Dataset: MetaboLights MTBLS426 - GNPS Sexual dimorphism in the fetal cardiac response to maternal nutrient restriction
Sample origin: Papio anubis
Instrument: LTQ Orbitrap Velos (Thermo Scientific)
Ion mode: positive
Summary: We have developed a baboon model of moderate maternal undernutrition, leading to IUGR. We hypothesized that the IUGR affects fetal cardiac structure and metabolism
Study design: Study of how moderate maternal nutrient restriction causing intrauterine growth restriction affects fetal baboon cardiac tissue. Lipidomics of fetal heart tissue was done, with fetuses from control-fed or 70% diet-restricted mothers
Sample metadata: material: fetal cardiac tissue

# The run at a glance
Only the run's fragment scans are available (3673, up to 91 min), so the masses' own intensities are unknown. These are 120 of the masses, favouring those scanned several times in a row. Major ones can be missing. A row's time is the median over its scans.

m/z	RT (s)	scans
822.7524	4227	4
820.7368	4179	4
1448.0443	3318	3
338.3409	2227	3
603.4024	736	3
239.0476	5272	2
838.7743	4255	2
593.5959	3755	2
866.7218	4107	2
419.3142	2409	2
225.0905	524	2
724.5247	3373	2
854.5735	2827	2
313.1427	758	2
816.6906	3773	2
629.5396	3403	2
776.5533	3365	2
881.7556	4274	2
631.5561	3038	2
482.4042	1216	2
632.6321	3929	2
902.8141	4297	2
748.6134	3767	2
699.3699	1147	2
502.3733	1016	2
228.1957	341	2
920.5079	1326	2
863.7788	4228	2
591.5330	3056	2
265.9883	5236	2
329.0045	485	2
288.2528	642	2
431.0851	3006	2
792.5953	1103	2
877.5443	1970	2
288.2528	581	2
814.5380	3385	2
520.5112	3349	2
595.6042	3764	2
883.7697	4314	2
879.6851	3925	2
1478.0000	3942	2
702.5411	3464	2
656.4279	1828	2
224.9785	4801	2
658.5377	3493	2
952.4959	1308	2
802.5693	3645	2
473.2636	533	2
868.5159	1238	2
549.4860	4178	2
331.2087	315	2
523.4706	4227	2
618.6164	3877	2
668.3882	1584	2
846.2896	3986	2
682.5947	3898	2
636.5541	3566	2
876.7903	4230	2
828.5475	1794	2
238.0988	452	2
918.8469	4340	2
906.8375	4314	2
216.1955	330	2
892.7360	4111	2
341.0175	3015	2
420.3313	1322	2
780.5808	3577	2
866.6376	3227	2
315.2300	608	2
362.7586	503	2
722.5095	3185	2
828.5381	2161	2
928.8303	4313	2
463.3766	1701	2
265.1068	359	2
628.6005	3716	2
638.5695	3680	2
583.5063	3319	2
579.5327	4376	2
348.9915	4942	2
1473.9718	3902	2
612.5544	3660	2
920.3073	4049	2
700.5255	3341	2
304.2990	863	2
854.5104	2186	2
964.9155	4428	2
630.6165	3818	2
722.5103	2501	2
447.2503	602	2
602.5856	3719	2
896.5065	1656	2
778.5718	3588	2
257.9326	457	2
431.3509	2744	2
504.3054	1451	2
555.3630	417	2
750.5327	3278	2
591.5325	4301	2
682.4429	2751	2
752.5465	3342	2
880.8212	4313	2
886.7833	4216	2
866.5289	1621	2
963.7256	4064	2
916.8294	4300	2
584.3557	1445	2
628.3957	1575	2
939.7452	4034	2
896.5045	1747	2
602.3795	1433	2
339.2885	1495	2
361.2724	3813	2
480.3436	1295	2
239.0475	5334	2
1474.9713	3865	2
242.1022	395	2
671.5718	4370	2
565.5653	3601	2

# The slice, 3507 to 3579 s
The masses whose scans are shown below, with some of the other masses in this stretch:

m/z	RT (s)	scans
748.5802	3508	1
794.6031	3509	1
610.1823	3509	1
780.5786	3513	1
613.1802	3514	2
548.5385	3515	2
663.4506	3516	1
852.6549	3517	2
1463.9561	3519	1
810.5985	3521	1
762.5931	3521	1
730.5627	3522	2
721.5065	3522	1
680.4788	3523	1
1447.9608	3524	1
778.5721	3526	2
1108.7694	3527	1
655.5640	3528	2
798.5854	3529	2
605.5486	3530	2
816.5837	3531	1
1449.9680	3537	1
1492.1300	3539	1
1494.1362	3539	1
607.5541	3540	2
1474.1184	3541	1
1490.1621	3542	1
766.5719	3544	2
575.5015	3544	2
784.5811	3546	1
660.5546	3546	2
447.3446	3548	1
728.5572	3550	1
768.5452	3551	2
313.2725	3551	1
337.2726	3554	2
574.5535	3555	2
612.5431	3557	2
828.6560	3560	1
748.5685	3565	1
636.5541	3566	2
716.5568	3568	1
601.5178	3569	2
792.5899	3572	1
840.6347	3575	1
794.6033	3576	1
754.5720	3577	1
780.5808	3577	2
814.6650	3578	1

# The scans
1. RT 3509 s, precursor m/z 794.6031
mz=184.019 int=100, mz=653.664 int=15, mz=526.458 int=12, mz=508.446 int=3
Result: Best ion formula, uncertain: C46H85NO7P+. Some main peaks are unassigned, so the spectrum may be mixed.

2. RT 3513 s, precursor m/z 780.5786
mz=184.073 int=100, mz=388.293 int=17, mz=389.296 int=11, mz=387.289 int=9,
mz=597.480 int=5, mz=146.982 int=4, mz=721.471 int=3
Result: Best ion formula, uncertain: C45H81NO7P+. What was isolated is the M+2 isotope of that ion. Estimated probability 0.65.

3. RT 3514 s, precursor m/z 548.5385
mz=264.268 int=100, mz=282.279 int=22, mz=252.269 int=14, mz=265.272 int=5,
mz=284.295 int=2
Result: The fragments point to ceramide: Cer 18:1;O2/18:0, C36H71NO3, [M+H-H2O]+.
Assigned peaks: 282.279 C18H36NO+ | 264.268 C18H34N+ | 252.269 C17H34N+

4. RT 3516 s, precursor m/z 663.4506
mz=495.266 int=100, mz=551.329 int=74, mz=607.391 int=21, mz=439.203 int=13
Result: [M+H]+ of C42H63O4P, probably Tris(2,4-di-tert-butylphenyl)phosphate, CC(C)(C)c1ccc(OP(=O)(Oc2ccc(C(C)(C)C)cc2C(C)(C)C)Oc2ccc(C(C)(C)C)cc2C(C)(C)C)c(C(C)(C)C)c1. Estimated probability 0.80. Class: Organic phosphoric acids and derivatives.
Structure candidates for C42H63O4P [M+H]+, most likely first: Tris(2,4-di-tert-butylphenyl)phosphate, CC(C)(C)c1ccc(OP(=O)(Oc2ccc(C(C)(C)C)cc2C(C)(C)C)Oc2ccc(C(C)(C)C)cc2C(C)(C)C)c(C(C)(C)C)c1 80% | tris(3,5-ditert-butylphenyl) phosphate, CC(C)(C)c1cc(OP(=O)(Oc2cc(C(C)(C)C)cc(C(C)(C)C)c2)Oc2cc(C(C)(C)C)cc(C(C)(C)C)c2)cc(C(C)(C)C)c1 4% | something else 16%
Assigned peaks: 607.391 C38H56O4P+ | 551.329 C34H48O4P+ | 495.266 C30H40O4P+ | 439.203 C26H32O4P+

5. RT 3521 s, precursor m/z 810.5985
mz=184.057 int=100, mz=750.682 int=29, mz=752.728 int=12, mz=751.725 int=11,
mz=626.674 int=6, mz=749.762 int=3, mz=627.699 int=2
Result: Best ion formula, uncertain: C46H85NO8P+. This scan alone may not settle the call.

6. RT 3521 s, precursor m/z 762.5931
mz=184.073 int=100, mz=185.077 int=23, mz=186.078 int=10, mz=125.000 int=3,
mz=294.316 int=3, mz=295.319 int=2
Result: Likely formula C42H84NO8P ([M+H]+, ion C42H85NO8P+). Estimated probability 1.00.
Assigned peaks: 184.073 C5H15NO4P+

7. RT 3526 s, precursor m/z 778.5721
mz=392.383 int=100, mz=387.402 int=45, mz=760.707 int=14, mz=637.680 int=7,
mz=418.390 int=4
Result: The ion is C45H81NO7P+. This scan alone may not settle the call. Some main peaks are unassigned, so the spectrum may be mixed.

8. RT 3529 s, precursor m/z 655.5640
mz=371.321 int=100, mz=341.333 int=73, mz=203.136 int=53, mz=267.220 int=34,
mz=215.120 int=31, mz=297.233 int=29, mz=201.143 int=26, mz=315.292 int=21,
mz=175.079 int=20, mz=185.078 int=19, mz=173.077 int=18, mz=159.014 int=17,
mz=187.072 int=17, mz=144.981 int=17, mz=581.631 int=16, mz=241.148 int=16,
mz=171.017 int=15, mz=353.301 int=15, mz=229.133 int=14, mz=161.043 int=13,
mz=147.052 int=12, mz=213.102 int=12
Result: The ion is C43H75O4+. This scan alone may not settle the call. Some main peaks are unassigned, so the spectrum may be mixed.

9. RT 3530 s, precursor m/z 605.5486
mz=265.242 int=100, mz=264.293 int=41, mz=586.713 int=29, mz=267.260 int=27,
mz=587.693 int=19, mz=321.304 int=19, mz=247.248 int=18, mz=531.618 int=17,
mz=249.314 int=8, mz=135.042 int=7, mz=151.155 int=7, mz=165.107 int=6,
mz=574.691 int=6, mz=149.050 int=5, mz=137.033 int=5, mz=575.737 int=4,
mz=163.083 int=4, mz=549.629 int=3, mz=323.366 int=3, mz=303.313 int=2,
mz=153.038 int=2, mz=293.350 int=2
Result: Best ion formula, uncertain: C39H73O4+. Some main peaks are unassigned, so the spectrum may be mixed.

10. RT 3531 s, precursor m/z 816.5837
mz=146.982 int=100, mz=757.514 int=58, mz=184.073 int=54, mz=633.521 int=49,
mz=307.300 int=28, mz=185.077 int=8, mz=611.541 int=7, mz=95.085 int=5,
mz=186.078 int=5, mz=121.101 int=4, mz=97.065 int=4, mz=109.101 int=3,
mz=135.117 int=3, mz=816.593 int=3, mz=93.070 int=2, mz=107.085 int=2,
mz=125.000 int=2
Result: Likely formula C46H84NO7P ([M+Na]+, ion C46H84NNaO7P+). Estimated probability 0.91. Class: Glycerophospholipids.
Assigned peaks: 816.593 precursor | 757.514 C43H75NaO7P+ | 611.541 C41H71O3+ | 307.300 C21H39O+ | 146.982 C2H5NaO4P+ | 121.101 C9H13+ | 95.085 C7H11+

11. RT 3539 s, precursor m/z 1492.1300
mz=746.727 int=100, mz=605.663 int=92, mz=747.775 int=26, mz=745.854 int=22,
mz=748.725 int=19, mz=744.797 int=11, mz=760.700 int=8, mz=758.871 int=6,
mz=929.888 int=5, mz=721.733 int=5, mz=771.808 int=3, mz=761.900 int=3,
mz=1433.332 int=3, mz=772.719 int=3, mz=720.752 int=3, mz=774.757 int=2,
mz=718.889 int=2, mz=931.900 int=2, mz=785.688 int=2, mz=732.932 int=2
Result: Best ion formula, uncertain: C82H161N2O16P2+. This ion alone may not settle the call. Some main peaks are unassigned, so the spectrum may be mixed.

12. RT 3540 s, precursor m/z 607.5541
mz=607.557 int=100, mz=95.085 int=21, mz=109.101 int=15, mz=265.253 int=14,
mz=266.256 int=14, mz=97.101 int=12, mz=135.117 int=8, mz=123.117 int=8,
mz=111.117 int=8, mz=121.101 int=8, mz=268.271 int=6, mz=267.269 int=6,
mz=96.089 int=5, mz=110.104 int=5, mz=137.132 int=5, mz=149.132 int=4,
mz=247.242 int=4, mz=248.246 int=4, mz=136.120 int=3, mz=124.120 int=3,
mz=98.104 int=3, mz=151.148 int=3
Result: Candidate ion formulas, none certain: C41H71N2O+, score 0.13. Fragments with one fitting formula: 151.148 C11H19+, 149.132 C11H17+, 137.132 C10H17+, 135.117 C10H15+, 123.117 C9H15+, 121.101 C9H13+, 111.117 C8H15+, 109.101 C8H13+, 97.101 C7H13+, 95.085 C7H11+.

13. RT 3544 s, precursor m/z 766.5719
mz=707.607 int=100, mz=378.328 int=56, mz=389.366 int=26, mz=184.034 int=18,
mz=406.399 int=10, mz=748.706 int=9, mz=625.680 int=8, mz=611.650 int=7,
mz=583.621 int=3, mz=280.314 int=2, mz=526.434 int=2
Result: Best ion formula, uncertain: C44H81NO7P+.

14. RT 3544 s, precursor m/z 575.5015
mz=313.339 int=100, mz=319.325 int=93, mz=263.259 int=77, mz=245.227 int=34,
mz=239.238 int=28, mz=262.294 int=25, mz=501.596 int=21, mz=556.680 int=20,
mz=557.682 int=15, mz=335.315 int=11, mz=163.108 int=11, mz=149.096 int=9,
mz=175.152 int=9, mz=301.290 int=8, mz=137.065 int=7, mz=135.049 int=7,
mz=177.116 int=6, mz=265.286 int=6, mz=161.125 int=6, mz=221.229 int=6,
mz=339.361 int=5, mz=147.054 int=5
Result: Best ion formula, uncertain: C37H67O4+. Some main peaks are unassigned, so the spectrum may be mixed.

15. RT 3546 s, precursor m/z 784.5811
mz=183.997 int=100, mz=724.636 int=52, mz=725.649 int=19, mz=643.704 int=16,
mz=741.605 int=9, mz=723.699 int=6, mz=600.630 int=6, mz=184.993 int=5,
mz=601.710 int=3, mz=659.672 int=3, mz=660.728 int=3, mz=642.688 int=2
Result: Best ion formula, uncertain: C44H83NO8P+. This scan alone may not settle the call. Some main peaks are unassigned, so the spectrum may be mixed.

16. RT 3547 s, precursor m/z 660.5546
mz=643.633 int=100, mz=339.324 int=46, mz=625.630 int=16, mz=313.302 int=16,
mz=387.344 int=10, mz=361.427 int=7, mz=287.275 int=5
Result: The ion is C41H74NO5+. This scan alone may not settle the call. Some main peaks are unassigned, so the spectrum may be mixed.

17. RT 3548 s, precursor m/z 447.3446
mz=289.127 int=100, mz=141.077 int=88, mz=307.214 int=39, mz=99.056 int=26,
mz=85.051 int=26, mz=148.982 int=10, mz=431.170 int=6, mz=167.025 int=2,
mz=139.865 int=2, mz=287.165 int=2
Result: Fragments with one fitting formula: 141.077 C5H9N4O+, 99.056 C4H7N2O+.

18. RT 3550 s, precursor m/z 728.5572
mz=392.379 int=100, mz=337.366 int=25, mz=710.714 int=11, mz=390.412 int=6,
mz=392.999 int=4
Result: Best ion formula, uncertain: C41H79NO7P+. This scan alone may not settle the call. Some main peaks are unassigned, so the spectrum may be mixed.

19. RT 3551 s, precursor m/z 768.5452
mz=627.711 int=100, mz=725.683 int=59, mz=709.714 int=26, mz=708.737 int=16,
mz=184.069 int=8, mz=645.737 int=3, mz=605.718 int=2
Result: Best ion formula, uncertain: C41H80NNaO8P+. This scan alone may not settle the call. Some main peaks are unassigned, so the spectrum may be mixed.

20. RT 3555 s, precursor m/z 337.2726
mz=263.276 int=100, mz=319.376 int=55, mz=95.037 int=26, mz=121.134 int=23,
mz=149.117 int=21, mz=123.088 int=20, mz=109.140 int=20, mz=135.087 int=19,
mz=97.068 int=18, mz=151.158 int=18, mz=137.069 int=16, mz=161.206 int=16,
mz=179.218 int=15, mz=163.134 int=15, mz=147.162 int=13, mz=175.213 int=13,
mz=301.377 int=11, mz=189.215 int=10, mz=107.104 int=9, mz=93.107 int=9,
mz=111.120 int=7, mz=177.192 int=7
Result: Best ion formula, uncertain: C21H37O3+. Some main peaks are unassigned, so the spectrum may be mixed.

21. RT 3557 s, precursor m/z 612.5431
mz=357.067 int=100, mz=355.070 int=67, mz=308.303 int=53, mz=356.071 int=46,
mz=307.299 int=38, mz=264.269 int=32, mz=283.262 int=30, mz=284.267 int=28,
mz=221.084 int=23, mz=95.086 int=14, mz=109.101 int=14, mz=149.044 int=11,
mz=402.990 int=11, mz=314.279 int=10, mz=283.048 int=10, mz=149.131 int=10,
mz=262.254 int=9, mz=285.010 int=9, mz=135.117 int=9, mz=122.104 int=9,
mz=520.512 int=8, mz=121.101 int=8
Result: Fragments with one fitting formula: 135.117 C10H15+, 121.101 C9H13+, 109.101 C8H13+, 95.086 C7H11+.

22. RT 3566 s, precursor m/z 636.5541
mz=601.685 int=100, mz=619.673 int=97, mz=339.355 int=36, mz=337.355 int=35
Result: Reads as inorganic or metal-containing ion. Estimated probability 0.80.

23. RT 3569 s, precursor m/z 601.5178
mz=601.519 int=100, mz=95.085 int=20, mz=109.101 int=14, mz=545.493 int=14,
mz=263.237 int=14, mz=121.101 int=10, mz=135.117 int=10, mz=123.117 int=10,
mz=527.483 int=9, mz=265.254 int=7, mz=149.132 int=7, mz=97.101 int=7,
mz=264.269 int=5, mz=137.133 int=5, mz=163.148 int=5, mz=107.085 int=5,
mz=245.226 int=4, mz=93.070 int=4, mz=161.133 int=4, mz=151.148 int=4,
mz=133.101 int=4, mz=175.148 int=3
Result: Best ion formula, uncertain: C39H69O4+. Estimated probability 0.85.
Assigned peaks: 601.519 precursor | 545.493 C36H65O3+ | 527.483 C36H63O2+ | 265.254 C18H33O+ | 263.237 C18H31O+ | 245.226 C18H29+ | 175.148 C13H19+ | 163.148 C12H19+ | 161.133 C12H17+ | 151.148 C11H19+ | 149.132 C11H17+ | 137.133 C10H17+ | 135.117 C10H15+ | 133.101 C10H13+ | 123.117 C9H15+ | 121.101 C9H13+ | 109.101 C8H13+ | 107.085 C8H11+ | 97.101 C7H13+ | 95.085 C7H11+ | 93.070 C7H9+

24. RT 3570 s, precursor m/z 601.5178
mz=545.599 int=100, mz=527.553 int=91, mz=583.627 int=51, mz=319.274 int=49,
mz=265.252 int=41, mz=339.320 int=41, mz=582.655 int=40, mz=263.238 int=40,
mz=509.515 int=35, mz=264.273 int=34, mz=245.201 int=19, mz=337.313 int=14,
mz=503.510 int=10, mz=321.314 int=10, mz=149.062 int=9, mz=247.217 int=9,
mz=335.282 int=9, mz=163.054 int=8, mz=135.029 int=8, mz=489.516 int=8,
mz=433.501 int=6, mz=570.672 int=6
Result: Best ion formula, uncertain: C39H69O4+. Some main peaks are unassigned, so the spectrum may be mixed.

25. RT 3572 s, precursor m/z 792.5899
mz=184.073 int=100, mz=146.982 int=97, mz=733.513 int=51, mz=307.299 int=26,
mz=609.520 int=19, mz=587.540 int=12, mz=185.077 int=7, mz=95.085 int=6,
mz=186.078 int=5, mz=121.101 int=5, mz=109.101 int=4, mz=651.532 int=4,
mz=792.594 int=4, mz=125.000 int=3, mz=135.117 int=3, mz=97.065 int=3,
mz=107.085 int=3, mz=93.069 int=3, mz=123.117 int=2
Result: Best ion formula, uncertain: C44H84NNaO7P+. Estimated probability 0.76.
Assigned peaks: 792.594 precursor | 733.513 C41H75NaO7P+ | 307.299 C21H39O+ | 146.982 C2H5NaO4P+ | 121.101 C9H13+ | 109.101 C8H13+ | 95.085 C7H11+

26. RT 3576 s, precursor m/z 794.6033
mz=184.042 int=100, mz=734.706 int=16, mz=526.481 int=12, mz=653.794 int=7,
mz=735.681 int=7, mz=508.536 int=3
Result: Likely the lipid PC O-38:5 (C46H84NO7P, [M+H]+). Estimated probability 0.72.
Assigned peaks: 526.481 C32H64NO4+

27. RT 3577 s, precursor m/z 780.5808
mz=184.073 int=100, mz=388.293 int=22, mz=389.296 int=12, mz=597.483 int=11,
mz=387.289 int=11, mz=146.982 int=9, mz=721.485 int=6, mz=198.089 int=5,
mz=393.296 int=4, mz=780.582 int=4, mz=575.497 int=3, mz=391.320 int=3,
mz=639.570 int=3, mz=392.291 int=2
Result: Best ion formula, uncertain: C45H81NO7P+. What was isolated is the M+2 isotope of that ion. Estimated probability 0.73.

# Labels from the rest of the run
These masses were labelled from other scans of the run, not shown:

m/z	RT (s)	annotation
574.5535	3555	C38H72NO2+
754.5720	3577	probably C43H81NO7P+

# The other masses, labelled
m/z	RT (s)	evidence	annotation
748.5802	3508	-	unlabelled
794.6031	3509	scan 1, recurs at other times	tentatively C46H85NO7P+ (the spectrum may be mixed) (perhaps background, or a peak's tail)
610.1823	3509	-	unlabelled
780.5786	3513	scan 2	perhaps an isotope peak of C45H81NO7P+
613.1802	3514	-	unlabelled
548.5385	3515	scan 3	Cer 18:1;O2/18:0, C36H71NO3 [M+H-H2O]+
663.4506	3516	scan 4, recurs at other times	likely Tris(2,4-di-tert-butylphenyl)phosphate, C42H63O4P [M+H]+, usually a lab contaminant (perhaps background, or a peak's tail)
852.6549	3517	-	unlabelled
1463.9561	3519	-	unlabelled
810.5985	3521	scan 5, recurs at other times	tentatively C46H85NO8P+ (perhaps background, or a peak's tail)
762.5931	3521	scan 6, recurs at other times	probably C42H84NO8P [M+H]+ (perhaps background, or a peak's tail)
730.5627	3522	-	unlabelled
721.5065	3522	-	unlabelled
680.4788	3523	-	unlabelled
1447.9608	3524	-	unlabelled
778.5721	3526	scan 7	probably C45H81NO7P+ (the spectrum may be mixed)
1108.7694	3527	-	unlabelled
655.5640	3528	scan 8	probably C43H75O4+ (the spectrum may be mixed)
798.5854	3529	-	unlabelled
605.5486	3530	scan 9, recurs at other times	tentatively C39H73O4+ (the spectrum may be mixed) (perhaps background, or a peak's tail)
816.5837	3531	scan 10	probably C46H84NO7P [M+Na]+
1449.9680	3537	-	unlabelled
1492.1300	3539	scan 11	tentatively C82H161N2O16P2+ (the spectrum may be mixed)
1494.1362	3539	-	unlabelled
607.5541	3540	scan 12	unlabelled
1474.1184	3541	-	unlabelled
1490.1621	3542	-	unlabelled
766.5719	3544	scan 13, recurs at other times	tentatively C44H81NO7P+ (perhaps background, or a peak's tail)
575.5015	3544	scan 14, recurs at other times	tentatively C37H67O4+ (the spectrum may be mixed) (perhaps background, or a peak's tail)
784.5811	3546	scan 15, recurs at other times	tentatively C44H83NO8P+ (the spectrum may be mixed) (perhaps background, or a peak's tail)
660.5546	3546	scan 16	probably C41H74NO5+ (the spectrum may be mixed)
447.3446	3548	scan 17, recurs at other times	unlabelled (perhaps background, or a peak's tail)
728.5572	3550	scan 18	tentatively C41H79NO7P+ (the spectrum may be mixed)
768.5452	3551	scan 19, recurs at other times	tentatively C41H80NNaO8P+ (the spectrum may be mixed) (perhaps background, or a peak's tail)
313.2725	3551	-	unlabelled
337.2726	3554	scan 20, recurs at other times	tentatively C21H37O3+ (the spectrum may be mixed) (perhaps background, or a peak's tail)
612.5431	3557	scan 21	unlabelled
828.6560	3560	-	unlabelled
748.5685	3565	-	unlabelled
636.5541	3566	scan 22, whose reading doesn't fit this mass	unlabelled
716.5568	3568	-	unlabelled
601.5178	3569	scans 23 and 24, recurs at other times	tentatively C39H69O4+ (perhaps background, or a peak's tail)
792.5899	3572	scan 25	tentatively C44H84NNaO7P+
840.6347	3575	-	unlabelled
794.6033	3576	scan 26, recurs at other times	likely PC O-38:5, C46H84NO7P [M+H]+ (perhaps background, or a peak's tail)
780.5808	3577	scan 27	perhaps an isotope peak of C45H81NO7P+
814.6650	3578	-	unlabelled